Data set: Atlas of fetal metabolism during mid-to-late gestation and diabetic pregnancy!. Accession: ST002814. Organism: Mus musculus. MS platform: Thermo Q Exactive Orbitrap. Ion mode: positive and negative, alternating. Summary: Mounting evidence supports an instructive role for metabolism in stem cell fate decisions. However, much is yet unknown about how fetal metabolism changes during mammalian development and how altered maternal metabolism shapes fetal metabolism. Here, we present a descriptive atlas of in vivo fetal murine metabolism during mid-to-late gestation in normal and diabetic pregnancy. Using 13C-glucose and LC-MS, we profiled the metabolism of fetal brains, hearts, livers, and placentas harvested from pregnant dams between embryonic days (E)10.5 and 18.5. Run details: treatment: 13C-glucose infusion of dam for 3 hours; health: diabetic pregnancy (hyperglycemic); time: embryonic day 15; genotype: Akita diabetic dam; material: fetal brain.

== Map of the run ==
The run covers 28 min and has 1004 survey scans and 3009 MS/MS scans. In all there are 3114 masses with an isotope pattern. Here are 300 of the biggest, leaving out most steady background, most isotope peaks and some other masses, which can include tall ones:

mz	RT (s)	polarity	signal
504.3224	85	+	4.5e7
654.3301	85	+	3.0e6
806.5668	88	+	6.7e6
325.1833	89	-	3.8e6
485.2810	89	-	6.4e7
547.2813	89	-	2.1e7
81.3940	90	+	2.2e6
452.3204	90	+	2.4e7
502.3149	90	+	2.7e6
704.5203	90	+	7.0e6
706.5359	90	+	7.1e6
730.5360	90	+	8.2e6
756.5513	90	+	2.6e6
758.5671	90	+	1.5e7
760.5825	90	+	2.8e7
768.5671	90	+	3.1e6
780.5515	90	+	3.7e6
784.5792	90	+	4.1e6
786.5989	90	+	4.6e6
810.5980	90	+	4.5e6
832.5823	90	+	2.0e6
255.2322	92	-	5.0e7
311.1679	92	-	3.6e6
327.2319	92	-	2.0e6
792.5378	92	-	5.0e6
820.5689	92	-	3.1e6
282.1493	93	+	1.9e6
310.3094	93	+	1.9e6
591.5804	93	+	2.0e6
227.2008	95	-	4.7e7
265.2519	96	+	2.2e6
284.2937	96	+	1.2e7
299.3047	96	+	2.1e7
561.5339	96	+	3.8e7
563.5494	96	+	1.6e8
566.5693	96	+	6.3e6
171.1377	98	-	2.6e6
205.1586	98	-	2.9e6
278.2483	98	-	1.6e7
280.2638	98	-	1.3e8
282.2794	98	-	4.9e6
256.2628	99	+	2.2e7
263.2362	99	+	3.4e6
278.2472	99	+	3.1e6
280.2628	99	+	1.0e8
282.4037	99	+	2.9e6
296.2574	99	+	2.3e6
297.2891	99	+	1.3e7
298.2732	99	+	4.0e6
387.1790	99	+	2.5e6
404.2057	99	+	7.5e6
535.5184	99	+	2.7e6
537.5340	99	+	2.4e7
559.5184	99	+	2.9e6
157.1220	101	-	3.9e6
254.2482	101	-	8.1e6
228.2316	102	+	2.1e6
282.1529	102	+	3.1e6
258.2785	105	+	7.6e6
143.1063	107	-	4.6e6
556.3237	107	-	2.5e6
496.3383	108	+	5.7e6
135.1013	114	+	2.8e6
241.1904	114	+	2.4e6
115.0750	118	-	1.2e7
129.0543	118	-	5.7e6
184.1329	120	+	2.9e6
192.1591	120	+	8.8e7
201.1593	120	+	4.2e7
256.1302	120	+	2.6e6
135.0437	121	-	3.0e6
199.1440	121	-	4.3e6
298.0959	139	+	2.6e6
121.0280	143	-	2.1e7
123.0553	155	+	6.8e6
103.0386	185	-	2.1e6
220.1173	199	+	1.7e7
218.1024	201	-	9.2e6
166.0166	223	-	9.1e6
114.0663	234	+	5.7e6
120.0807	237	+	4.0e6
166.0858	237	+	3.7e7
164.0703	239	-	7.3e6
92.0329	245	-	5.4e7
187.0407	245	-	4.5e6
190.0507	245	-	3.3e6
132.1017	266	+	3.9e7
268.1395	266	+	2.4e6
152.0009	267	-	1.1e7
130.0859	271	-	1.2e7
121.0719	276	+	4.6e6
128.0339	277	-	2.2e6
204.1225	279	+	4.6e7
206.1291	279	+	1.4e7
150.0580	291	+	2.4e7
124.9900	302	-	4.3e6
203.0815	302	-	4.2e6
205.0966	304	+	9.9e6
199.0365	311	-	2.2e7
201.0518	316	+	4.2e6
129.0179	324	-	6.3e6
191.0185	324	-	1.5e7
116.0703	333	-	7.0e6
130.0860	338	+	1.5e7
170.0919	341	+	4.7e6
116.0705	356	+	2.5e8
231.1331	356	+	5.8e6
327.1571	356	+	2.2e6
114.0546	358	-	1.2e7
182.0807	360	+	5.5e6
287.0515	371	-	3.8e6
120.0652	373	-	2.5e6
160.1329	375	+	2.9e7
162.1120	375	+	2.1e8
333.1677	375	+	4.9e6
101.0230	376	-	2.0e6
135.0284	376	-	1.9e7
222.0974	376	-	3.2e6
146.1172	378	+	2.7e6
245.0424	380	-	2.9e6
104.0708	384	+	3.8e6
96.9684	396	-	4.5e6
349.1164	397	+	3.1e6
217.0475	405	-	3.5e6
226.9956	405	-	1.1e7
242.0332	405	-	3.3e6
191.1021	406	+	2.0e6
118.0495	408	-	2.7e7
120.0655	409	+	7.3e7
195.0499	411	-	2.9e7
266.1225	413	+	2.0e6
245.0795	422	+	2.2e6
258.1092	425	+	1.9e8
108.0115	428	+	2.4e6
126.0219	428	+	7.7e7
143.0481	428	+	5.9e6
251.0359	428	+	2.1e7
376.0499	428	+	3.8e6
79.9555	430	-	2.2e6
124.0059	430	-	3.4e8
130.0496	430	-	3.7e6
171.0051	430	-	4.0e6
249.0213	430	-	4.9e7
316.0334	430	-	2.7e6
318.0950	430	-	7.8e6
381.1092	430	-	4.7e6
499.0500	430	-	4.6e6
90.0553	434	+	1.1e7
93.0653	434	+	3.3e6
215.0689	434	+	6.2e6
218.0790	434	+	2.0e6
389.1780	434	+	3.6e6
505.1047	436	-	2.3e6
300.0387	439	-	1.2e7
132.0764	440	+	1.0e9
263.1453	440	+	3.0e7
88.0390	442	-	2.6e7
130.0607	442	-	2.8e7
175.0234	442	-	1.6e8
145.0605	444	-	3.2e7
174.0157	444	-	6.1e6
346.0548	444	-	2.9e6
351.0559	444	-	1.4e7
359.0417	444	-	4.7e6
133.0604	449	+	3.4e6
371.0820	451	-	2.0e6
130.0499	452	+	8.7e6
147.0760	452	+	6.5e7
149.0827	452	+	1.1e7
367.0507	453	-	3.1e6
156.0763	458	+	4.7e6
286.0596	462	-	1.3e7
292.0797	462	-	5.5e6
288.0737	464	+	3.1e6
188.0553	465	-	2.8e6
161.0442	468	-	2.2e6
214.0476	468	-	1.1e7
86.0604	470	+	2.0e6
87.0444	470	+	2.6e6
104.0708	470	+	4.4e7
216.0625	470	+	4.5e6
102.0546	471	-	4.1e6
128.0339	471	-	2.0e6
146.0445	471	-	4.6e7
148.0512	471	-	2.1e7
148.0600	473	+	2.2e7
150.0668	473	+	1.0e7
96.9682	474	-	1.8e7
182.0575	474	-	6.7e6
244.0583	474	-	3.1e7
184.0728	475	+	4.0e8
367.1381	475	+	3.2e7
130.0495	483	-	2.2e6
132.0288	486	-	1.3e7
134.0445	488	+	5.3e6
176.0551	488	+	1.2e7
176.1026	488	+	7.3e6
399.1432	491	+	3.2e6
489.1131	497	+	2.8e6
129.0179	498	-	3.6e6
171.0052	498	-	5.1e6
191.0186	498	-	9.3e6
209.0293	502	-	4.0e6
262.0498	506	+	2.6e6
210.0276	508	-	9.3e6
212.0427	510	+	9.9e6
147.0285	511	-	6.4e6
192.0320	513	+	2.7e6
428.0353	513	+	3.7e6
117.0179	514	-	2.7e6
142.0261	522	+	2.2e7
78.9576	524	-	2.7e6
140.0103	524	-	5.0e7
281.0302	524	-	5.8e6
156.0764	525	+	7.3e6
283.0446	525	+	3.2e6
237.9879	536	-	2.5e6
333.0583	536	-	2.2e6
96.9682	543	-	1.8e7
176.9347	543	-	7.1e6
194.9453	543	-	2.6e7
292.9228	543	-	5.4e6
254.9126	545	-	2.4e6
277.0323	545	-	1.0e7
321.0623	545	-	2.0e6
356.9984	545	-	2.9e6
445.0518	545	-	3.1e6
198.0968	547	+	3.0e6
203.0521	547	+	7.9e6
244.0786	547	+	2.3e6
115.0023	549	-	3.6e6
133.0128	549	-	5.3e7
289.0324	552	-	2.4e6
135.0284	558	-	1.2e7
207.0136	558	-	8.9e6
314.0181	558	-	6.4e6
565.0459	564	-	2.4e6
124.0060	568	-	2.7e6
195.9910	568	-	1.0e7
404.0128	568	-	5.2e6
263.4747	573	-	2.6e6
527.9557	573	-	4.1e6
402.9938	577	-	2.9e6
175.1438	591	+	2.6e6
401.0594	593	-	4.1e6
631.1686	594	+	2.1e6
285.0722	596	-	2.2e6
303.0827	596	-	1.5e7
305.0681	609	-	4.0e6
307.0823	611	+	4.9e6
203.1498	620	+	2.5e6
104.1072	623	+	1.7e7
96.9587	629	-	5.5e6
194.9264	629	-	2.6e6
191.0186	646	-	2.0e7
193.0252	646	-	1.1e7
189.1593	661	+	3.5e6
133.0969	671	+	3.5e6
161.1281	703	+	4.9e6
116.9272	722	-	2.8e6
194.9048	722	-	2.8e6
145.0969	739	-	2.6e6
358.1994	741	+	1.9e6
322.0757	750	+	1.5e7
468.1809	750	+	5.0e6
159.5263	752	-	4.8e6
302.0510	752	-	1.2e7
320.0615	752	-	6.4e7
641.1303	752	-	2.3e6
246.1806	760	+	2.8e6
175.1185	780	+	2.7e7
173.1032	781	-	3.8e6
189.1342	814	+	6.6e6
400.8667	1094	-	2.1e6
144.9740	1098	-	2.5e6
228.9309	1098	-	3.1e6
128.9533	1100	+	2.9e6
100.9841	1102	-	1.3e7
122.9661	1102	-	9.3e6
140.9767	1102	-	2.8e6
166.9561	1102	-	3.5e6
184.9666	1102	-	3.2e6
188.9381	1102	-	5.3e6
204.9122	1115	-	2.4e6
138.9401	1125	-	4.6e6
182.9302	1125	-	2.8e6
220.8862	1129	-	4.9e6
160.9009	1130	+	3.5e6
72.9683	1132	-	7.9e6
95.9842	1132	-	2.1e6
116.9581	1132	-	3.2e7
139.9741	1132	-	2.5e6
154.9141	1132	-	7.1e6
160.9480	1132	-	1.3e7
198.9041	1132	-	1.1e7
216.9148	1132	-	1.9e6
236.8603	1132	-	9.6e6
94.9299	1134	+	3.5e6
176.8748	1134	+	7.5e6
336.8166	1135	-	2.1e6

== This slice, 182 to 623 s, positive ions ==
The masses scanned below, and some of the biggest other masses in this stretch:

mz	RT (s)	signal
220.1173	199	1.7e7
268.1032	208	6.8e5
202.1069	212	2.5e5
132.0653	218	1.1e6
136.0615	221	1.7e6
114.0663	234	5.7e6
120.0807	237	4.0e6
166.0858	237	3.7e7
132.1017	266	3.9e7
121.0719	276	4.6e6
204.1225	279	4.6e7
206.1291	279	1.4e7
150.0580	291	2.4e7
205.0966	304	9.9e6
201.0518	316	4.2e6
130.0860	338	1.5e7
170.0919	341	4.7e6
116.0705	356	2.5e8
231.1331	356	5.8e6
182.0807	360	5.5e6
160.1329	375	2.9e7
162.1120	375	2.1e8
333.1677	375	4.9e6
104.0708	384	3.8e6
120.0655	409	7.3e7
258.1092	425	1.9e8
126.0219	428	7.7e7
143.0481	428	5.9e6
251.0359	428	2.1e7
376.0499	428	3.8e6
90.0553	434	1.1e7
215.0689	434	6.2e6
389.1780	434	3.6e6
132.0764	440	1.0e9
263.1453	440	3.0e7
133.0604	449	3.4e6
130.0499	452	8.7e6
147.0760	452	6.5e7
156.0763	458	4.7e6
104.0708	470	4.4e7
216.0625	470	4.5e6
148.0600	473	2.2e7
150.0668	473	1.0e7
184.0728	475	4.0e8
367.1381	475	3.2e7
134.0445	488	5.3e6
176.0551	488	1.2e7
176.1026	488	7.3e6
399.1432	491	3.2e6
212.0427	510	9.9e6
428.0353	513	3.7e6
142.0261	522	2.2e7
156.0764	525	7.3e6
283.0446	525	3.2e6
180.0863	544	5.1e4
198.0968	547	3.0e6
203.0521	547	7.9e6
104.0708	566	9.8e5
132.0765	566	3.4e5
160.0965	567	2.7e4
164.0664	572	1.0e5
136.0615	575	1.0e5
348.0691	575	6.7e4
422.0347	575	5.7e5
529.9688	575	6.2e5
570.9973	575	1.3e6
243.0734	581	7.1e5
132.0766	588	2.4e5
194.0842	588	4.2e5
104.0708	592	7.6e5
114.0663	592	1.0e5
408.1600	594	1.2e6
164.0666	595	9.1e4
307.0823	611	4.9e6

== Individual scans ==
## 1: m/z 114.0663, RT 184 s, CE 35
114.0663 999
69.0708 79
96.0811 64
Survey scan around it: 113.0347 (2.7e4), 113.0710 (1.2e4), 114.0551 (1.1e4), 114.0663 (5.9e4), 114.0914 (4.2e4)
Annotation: Ion formula C4H8N3O+; adduct and structure open. A better scan would help confirm this.

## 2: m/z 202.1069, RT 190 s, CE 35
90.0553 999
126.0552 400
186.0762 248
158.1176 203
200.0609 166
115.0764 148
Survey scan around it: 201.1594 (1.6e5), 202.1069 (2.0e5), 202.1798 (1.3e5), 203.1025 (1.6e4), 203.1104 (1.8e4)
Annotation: Ion formula C9H16NO4+; adduct and structure open.
Peak assignments: 186.0762: C8H12NO4+ loss of CH4; 158.1176: C8H16NO2+ loss of CO2; 126.0552: C6H8NO2+ loss of C3H8O2; 90.0553: C3H8NO2+ loss of C6H8O2

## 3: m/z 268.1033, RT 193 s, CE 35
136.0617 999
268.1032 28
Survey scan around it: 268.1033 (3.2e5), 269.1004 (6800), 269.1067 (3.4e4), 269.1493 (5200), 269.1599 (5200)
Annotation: Ion formula C10H14N5O4+; adduct and structure open.
Chance of each structure for C10H13N5O4 [M+H]+: 2-(hydroxymethyl)-5-(2-imino-1H-purin-9-yl)oxolane-3,4-diol, N=c1nc2c(c[nH]1)ncn2C1OC(CO)C(O)C1O (11%); Adenosine, Nc1ncnc2c1ncn2C1OC(CO)C(O)C1O (8%); something else (81%)
Peak assignments: 268.1032: C10H14N5O4+ precursor; 136.0617: C5H6N5+ loss of C5H8O4

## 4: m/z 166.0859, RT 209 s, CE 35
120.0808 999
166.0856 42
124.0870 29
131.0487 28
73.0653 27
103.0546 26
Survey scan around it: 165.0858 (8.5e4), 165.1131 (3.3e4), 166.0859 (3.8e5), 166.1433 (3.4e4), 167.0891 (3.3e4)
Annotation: C9H11NO2, seen as [M+H]+. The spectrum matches Phenylalanine, c1ccccc1CC(N)C(=O)O (MSI level 2).
Peak assignments: 166.0856: C9H12NO2+ precursor; 131.0487: C9H7O+ loss of H2O + NH3; 120.0808: C8H10N+ loss of CH2O2; 103.0546: C8H7+ loss of CH5NO2

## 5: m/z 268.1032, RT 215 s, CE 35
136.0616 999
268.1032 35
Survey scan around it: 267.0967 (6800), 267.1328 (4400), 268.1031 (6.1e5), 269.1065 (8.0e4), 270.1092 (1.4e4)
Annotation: Ion formula C10H14N5O4+; adduct and structure open.
Chance of each structure for C10H13N5O4 [M+H]+: Adenosine, Nc1ncnc2c1ncn2C1OC(CO)C(O)C1O (27%); 2-(hydroxymethyl)-5-(2-imino-1H-purin-9-yl)oxolane-3,4-diol, N=c1nc2c(c[nH]1)ncn2C1OC(CO)C(O)C1O (8%); 2-(6-aminopurin-9-yl)-5-methoxyoxolane-3,4-diol, COC1OC(n2cnc3c(N)ncnc32)C(O)C1O (4%); something else (61%)
Peak assignments: 268.1032: C10H14N5O4+ precursor; 136.0616: C5H6N5+ loss of C5H8O4

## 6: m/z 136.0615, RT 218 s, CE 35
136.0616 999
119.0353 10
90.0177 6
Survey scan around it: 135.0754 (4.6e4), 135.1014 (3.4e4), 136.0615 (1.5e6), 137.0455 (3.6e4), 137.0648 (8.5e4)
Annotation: Ion formula C5H6N5+; adduct and structure open.
Peak assignments: 136.0616: C5H6N5+ precursor; 119.0353: C5H3N4+ loss of NH3

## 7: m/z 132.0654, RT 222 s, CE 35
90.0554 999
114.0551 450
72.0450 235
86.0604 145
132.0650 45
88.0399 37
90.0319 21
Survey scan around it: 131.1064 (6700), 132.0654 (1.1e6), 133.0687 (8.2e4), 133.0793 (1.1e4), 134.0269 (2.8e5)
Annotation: C5H10NO3+; most likely C5H9NO3 as [M+H]+. No structure assigned. Likely class: Carboxylic acids and derivatives.
Chance of each structure for C5H9NO3 [M+H]+: N-Acetyl-beta-alanine, CC(=O)NCCC(=O)O (43%); N-acetylalanine, CC(=O)NC(C)C(=O)O (14%); something else (43%)
Peak assignments: 132.0650: C5H10NO3+ precursor; 114.0551: C5H8NO2+ loss of H2O; 90.0554: C3H8NO2+ loss of C2H2O; 86.0604: C4H8NO+ loss of CH2O2; 72.0450: C3H6NO+ loss of C2H4O2

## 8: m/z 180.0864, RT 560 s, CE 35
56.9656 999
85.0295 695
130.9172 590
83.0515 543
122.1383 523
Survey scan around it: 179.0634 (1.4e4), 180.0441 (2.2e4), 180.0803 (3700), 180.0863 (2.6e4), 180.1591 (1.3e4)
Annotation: Ion formula probably C6H14NO5+. A better scan would help confirm this. Much of the strong signal is not assigned to this ion. The spectrum may be mixed.

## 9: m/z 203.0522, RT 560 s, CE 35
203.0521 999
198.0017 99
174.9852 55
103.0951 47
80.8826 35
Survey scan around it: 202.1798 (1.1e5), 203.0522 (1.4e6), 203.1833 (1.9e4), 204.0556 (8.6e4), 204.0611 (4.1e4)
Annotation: Ion formula probably C6H12NaO6+. This ion alone may not settle the call.

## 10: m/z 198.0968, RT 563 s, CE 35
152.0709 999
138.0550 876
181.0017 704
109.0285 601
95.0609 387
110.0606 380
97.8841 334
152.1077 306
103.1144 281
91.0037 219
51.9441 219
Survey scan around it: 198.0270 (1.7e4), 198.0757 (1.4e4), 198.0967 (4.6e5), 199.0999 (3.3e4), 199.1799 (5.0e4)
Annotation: Ion formula probably C6H16NO6+. A better scan would help confirm this. Much of the strong signal is not assigned to this ion.

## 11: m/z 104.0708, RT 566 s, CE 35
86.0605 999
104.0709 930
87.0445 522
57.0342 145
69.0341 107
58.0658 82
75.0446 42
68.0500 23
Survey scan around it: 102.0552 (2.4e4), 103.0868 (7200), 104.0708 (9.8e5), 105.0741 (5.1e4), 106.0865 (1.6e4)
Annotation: Likely gamma-Aminobutyric acid, NCCCC(=O)O (C4H9NO2, [M+H]+).
Chance of each structure for C4H9NO2 [M+H]+: gamma-Aminobutyric acid, NCCCC(=O)O (72%); something else (28%)
Peak assignments: 104.0709: C4H10NO2+ precursor; 87.0445: C4H7O2+ loss of NH3; 86.0605: C4H8NO+ loss of H2O; 75.0446: C3H7O2+ loss of CH3N; 69.0341: C4H5O+ loss of H2O + NH3; 58.0658: C3H8N+ loss of CH2O2; 57.0342: C3H5O+ loss of CH5NO

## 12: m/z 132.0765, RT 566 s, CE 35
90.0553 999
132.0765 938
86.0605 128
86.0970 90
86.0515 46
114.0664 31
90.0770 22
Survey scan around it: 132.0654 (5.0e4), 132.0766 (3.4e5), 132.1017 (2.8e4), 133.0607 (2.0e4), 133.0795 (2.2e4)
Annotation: Tentatively Creatine, CN(CC(=O)O)C(=N)N (C4H9N3O2, [M+H]+). Likely class: Carboxylic acids and derivatives.
Chance of each structure for C4H9N3O2 [M+H]+: Creatine, CN(CC(=O)O)C(=N)N (68%); something else (32%)
Peak assignments: 132.0765: C4H10N3O2+ precursor; 90.0553: C3H8NO2+ loss of CH2N2

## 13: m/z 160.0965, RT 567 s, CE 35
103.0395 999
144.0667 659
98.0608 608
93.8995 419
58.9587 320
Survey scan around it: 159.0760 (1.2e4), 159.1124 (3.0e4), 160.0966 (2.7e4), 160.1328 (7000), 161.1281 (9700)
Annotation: C7H14NO3+; most likely C7H13NO3 as [M+H]+. No structure assigned.
Peak assignments: 103.0395: C4H7O3+ loss of C3H7N; 98.0608: C5H8NO+ loss of C2H6O2

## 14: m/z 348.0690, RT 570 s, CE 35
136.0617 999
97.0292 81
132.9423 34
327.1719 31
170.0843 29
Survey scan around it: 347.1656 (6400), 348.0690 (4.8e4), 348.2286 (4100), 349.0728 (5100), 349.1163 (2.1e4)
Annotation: C10H15N5O7P+; most likely C10H14N5O7P as [M+H]+. No structure assigned.
Chance of each structure for C10H14N5O7P [M+H]+: adenosine 5'-monophosphate, Nc1ncnc2c1ncn2C1OC(COP(=O)(O)O)C(O)C1O (44%); 2'-Adenylic acid, Nc1ncnc2c1ncn2C1OC(CO)C(O)C1OP(=O)(O)O (10%); something else (46%)
Peak assignments: 136.0617: C5H6N5+; 97.0292: C5H5O2+

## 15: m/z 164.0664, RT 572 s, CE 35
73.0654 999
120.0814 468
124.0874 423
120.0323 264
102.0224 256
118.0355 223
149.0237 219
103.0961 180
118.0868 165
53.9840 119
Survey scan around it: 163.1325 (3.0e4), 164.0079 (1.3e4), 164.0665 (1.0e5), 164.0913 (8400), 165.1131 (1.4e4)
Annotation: Unassigned.

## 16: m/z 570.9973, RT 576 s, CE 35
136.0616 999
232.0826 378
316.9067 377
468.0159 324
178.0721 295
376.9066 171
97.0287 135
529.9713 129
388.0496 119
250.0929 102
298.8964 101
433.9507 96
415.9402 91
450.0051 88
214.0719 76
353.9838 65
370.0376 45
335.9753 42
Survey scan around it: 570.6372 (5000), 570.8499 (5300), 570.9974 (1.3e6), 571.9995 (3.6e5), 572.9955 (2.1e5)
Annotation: Fragments with one fitting formula: 136.0616 C5H6N5+, 97.0287 C5H5O2+.

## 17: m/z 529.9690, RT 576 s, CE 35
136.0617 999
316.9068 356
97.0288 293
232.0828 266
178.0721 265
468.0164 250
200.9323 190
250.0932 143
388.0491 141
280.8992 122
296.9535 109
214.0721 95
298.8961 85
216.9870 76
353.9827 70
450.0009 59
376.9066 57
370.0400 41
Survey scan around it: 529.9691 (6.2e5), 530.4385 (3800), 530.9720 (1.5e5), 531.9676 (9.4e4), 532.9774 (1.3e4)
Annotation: Fragments with one fitting formula: 136.0617 C5H6N5+, 97.0288 C5H5O2+.

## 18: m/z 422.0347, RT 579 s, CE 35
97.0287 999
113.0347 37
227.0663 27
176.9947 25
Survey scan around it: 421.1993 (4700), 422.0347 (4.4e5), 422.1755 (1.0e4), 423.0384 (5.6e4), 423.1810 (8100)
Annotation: Likely Uridine 5'-diphosphate, O=c1ccn(C2OC(COP(=O)(O)OP(=O)(O)O)C(O)C2O)c(=O)[nH]1 (C9H14N2O12P2, [M+NH4]+). Likely class: Pyrimidine nucleotides.
Chance of each structure for C9H14N2O12P2 [M+NH4]+: Uridine 5'-diphosphate, O=c1ccn(C2OC(COP(=O)(O)OP(=O)(O)O)C(O)C2O)c(=O)[nH]1 (88%); something else (12%)
Peak assignments: 97.0287: C5H5O2+

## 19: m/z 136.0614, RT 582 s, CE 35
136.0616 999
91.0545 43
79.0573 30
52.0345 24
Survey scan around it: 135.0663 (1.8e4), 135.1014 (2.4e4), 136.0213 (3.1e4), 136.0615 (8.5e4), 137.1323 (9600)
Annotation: Ion formula probably C5H6N5+.

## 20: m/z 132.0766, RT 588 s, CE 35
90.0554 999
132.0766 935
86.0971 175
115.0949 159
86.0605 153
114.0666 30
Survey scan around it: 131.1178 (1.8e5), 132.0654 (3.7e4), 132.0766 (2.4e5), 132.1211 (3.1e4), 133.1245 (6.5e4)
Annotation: Tentatively Creatine, CN(CC(=O)O)C(=N)N (C4H9N3O2, [M+H]+). Likely class: Carboxylic acids and derivatives.
Chance of each structure for C4H9N3O2 [M+H]+: Creatine, CN(CC(=O)O)C(=N)N (67%); something else (33%)
Peak assignments: 132.0766: C4H10N3O2+ precursor; 90.0554: C3H8NO2+ loss of CH2N2

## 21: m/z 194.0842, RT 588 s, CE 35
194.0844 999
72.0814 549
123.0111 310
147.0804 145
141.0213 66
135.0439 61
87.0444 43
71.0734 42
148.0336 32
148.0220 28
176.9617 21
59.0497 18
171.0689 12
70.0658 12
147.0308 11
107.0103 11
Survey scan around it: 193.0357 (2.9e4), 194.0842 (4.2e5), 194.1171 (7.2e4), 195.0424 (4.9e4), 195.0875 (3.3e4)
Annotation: Ion formula probably C7H16NO3S+.
Peak assignments: 194.0844: C7H16NO3S+ precursor; 123.0111: C3H7O3S+ loss of C4H9N; 87.0444: C4H7O2+ loss of C3H9NOS; 72.0814: C4H10N+ loss of C3H6O3S

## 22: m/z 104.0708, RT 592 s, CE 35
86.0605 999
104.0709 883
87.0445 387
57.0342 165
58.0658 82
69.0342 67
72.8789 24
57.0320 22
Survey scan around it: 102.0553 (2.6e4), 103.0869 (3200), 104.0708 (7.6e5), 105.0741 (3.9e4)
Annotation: Likely gamma-Aminobutyric acid, NCCCC(=O)O (C4H9NO2, [M+H]+).
Chance of each structure for C4H9NO2 [M+H]+: gamma-Aminobutyric acid, NCCCC(=O)O (71%); something else (29%)
Peak assignments: 104.0709: C4H10NO2+ precursor; 87.0445: C4H7O2+ loss of NH3; 86.0605: C4H8NO+ loss of H2O; 69.0342: C4H5O+ loss of H2O + NH3; 58.0658: C3H8N+ loss of CH2O2; 57.0342: C3H5O+ loss of CH5NO

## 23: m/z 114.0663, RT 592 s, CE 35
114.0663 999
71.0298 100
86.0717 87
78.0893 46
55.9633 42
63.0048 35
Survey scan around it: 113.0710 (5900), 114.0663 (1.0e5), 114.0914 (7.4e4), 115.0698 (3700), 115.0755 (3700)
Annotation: Ion formula C4H8N3O+; adduct and structure open. A better scan would help confirm this.

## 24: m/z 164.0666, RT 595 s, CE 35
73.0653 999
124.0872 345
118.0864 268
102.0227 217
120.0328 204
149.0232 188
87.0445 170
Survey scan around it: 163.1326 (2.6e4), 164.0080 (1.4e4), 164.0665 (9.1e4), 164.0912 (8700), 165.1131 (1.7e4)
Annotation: Fragments with one fitting formula: 87.0445 C4H7O2+.

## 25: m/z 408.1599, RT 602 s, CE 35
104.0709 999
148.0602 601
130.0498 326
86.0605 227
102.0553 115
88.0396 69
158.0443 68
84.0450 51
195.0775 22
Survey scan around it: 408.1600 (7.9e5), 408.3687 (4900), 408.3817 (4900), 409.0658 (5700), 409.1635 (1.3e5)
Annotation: Ion formula probably C15H26N3O10+. This ion alone may not settle the call.
Peak assignments: 158.0443: C6H8NO4+; 148.0602: C5H10NO4+; 130.0498: C5H8NO3+; 104.0709: C4H10NO2+; 102.0553: C4H8NO2+; 88.0396: C3H6NO2+; 86.0605: C4H8NO+; 84.0450: C4H6NO+

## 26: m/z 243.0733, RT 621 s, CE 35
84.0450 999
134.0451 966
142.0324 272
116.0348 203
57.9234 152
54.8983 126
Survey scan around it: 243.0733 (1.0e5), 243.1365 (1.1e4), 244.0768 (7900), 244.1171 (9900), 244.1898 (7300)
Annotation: Formula candidates: C6H16N2O6P+, score 0.42. Fragments with one fitting formula: 116.0348 C4H6NO3+, 84.0450 C4H6NO+.

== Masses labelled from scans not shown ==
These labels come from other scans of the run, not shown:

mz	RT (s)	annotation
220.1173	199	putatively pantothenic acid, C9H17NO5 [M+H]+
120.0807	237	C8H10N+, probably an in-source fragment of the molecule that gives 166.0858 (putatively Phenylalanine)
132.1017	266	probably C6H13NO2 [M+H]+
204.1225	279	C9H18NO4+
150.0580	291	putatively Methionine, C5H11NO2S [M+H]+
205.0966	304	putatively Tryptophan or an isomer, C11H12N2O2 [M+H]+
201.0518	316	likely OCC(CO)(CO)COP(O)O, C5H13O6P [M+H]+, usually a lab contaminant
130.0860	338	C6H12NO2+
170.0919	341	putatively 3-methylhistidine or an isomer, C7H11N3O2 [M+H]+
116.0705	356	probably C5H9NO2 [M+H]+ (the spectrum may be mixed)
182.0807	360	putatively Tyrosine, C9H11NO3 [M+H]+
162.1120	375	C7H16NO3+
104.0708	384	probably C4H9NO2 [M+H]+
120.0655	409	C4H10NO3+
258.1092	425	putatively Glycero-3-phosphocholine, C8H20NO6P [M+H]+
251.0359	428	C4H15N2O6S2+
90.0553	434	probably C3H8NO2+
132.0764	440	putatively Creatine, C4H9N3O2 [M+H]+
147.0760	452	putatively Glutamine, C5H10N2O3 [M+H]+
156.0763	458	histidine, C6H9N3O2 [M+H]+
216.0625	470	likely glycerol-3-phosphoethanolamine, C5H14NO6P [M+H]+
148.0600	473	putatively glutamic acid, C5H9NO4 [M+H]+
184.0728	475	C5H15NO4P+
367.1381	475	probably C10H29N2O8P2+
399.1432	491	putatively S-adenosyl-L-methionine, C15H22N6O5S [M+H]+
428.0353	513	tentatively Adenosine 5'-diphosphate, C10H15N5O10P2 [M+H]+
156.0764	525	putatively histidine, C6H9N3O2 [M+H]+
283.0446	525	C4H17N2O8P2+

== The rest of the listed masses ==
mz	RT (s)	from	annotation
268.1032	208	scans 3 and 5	C10H14N5O4+
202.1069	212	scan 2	C9H16NO4+
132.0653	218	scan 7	probably C5H9NO3 [M+H]+
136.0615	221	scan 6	C5H6N5+
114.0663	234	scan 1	probably C4H8N3O+
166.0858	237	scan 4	putatively Phenylalanine, C9H11NO2 [M+H]+
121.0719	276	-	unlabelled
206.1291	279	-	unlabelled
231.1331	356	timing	probably [2M+H]+ of the molecule that gives 116.0705 (C5H9NO2)
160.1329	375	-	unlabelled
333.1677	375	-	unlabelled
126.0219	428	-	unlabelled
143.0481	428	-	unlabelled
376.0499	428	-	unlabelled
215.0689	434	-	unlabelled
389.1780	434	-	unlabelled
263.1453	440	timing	probably [2M+H]+ of the molecule that gives 132.0764 (putatively Creatine)
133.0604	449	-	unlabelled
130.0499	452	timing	probably [M+H-NH3]+ of the molecule that gives 147.0760 (putatively Glutamine)
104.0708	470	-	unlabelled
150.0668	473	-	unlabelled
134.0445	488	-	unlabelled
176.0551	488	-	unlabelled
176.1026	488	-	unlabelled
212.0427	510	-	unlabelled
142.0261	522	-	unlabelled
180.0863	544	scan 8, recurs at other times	tentatively C6H14NO5+ (the spectrum may be mixed) (perhaps background, or a peak's tail)
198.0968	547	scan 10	tentatively C6H16NO6+ (the spectrum may be mixed)
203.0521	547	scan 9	tentatively C6H12NaO6+
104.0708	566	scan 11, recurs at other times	likely gamma-Aminobutyric acid, C4H9NO2 [M+H]+ (perhaps background, or a peak's tail)
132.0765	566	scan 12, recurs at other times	tentatively Creatine, C4H9N3O2 [M+H]+ (perhaps background, or a peak's tail)
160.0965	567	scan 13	probably C7H13NO3 [M+H]+
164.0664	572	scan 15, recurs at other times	unlabelled (perhaps background, or a peak's tail)
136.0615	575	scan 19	tentatively C5H6N5+
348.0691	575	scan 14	probably C10H14N5O7P [M+H]+
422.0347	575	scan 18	likely Uridine 5'-diphosphate, C9H14N2O12P2 [M+NH4]+
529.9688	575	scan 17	unlabelled
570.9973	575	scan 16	unlabelled
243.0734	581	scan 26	unlabelled
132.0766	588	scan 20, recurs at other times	tentatively Creatine, C4H9N3O2 [M+H]+ (perhaps background, or a peak's tail)
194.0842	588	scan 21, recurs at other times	tentatively C7H16NO3S+ (perhaps background, or a peak's tail)
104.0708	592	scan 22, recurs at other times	likely gamma-Aminobutyric acid, C4H9NO2 [M+H]+ (perhaps background, or a peak's tail)
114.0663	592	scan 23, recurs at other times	probably C4H8N3O+ (perhaps background, or a peak's tail)
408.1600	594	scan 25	tentatively C15H26N3O10+
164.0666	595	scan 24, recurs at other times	unlabelled (perhaps background, or a peak's tail)
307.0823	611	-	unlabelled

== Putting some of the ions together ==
- At 237 s, 2 masses probably come from one molecule, putatively Phenylalanine (C9H11NO2): 166.0858 [M+H]+ and 120.0807 fragment.
- At 356 s, 2 masses probably come from one molecule, C5H9NO2: 116.0705 [M+H]+ and 231.1331 [2M+H]+.
- At 440 s, 2 masses probably come from one molecule, putatively Creatine (C4H9N3O2): 132.0764 [M+H]+ and 263.1453 [2M+H]+.
- At 452 s, 2 masses probably come from one molecule, putatively Glutamine (C5H10N2O3): 147.0760 [M+H]+ and 130.0499 [M+H-NH3]+.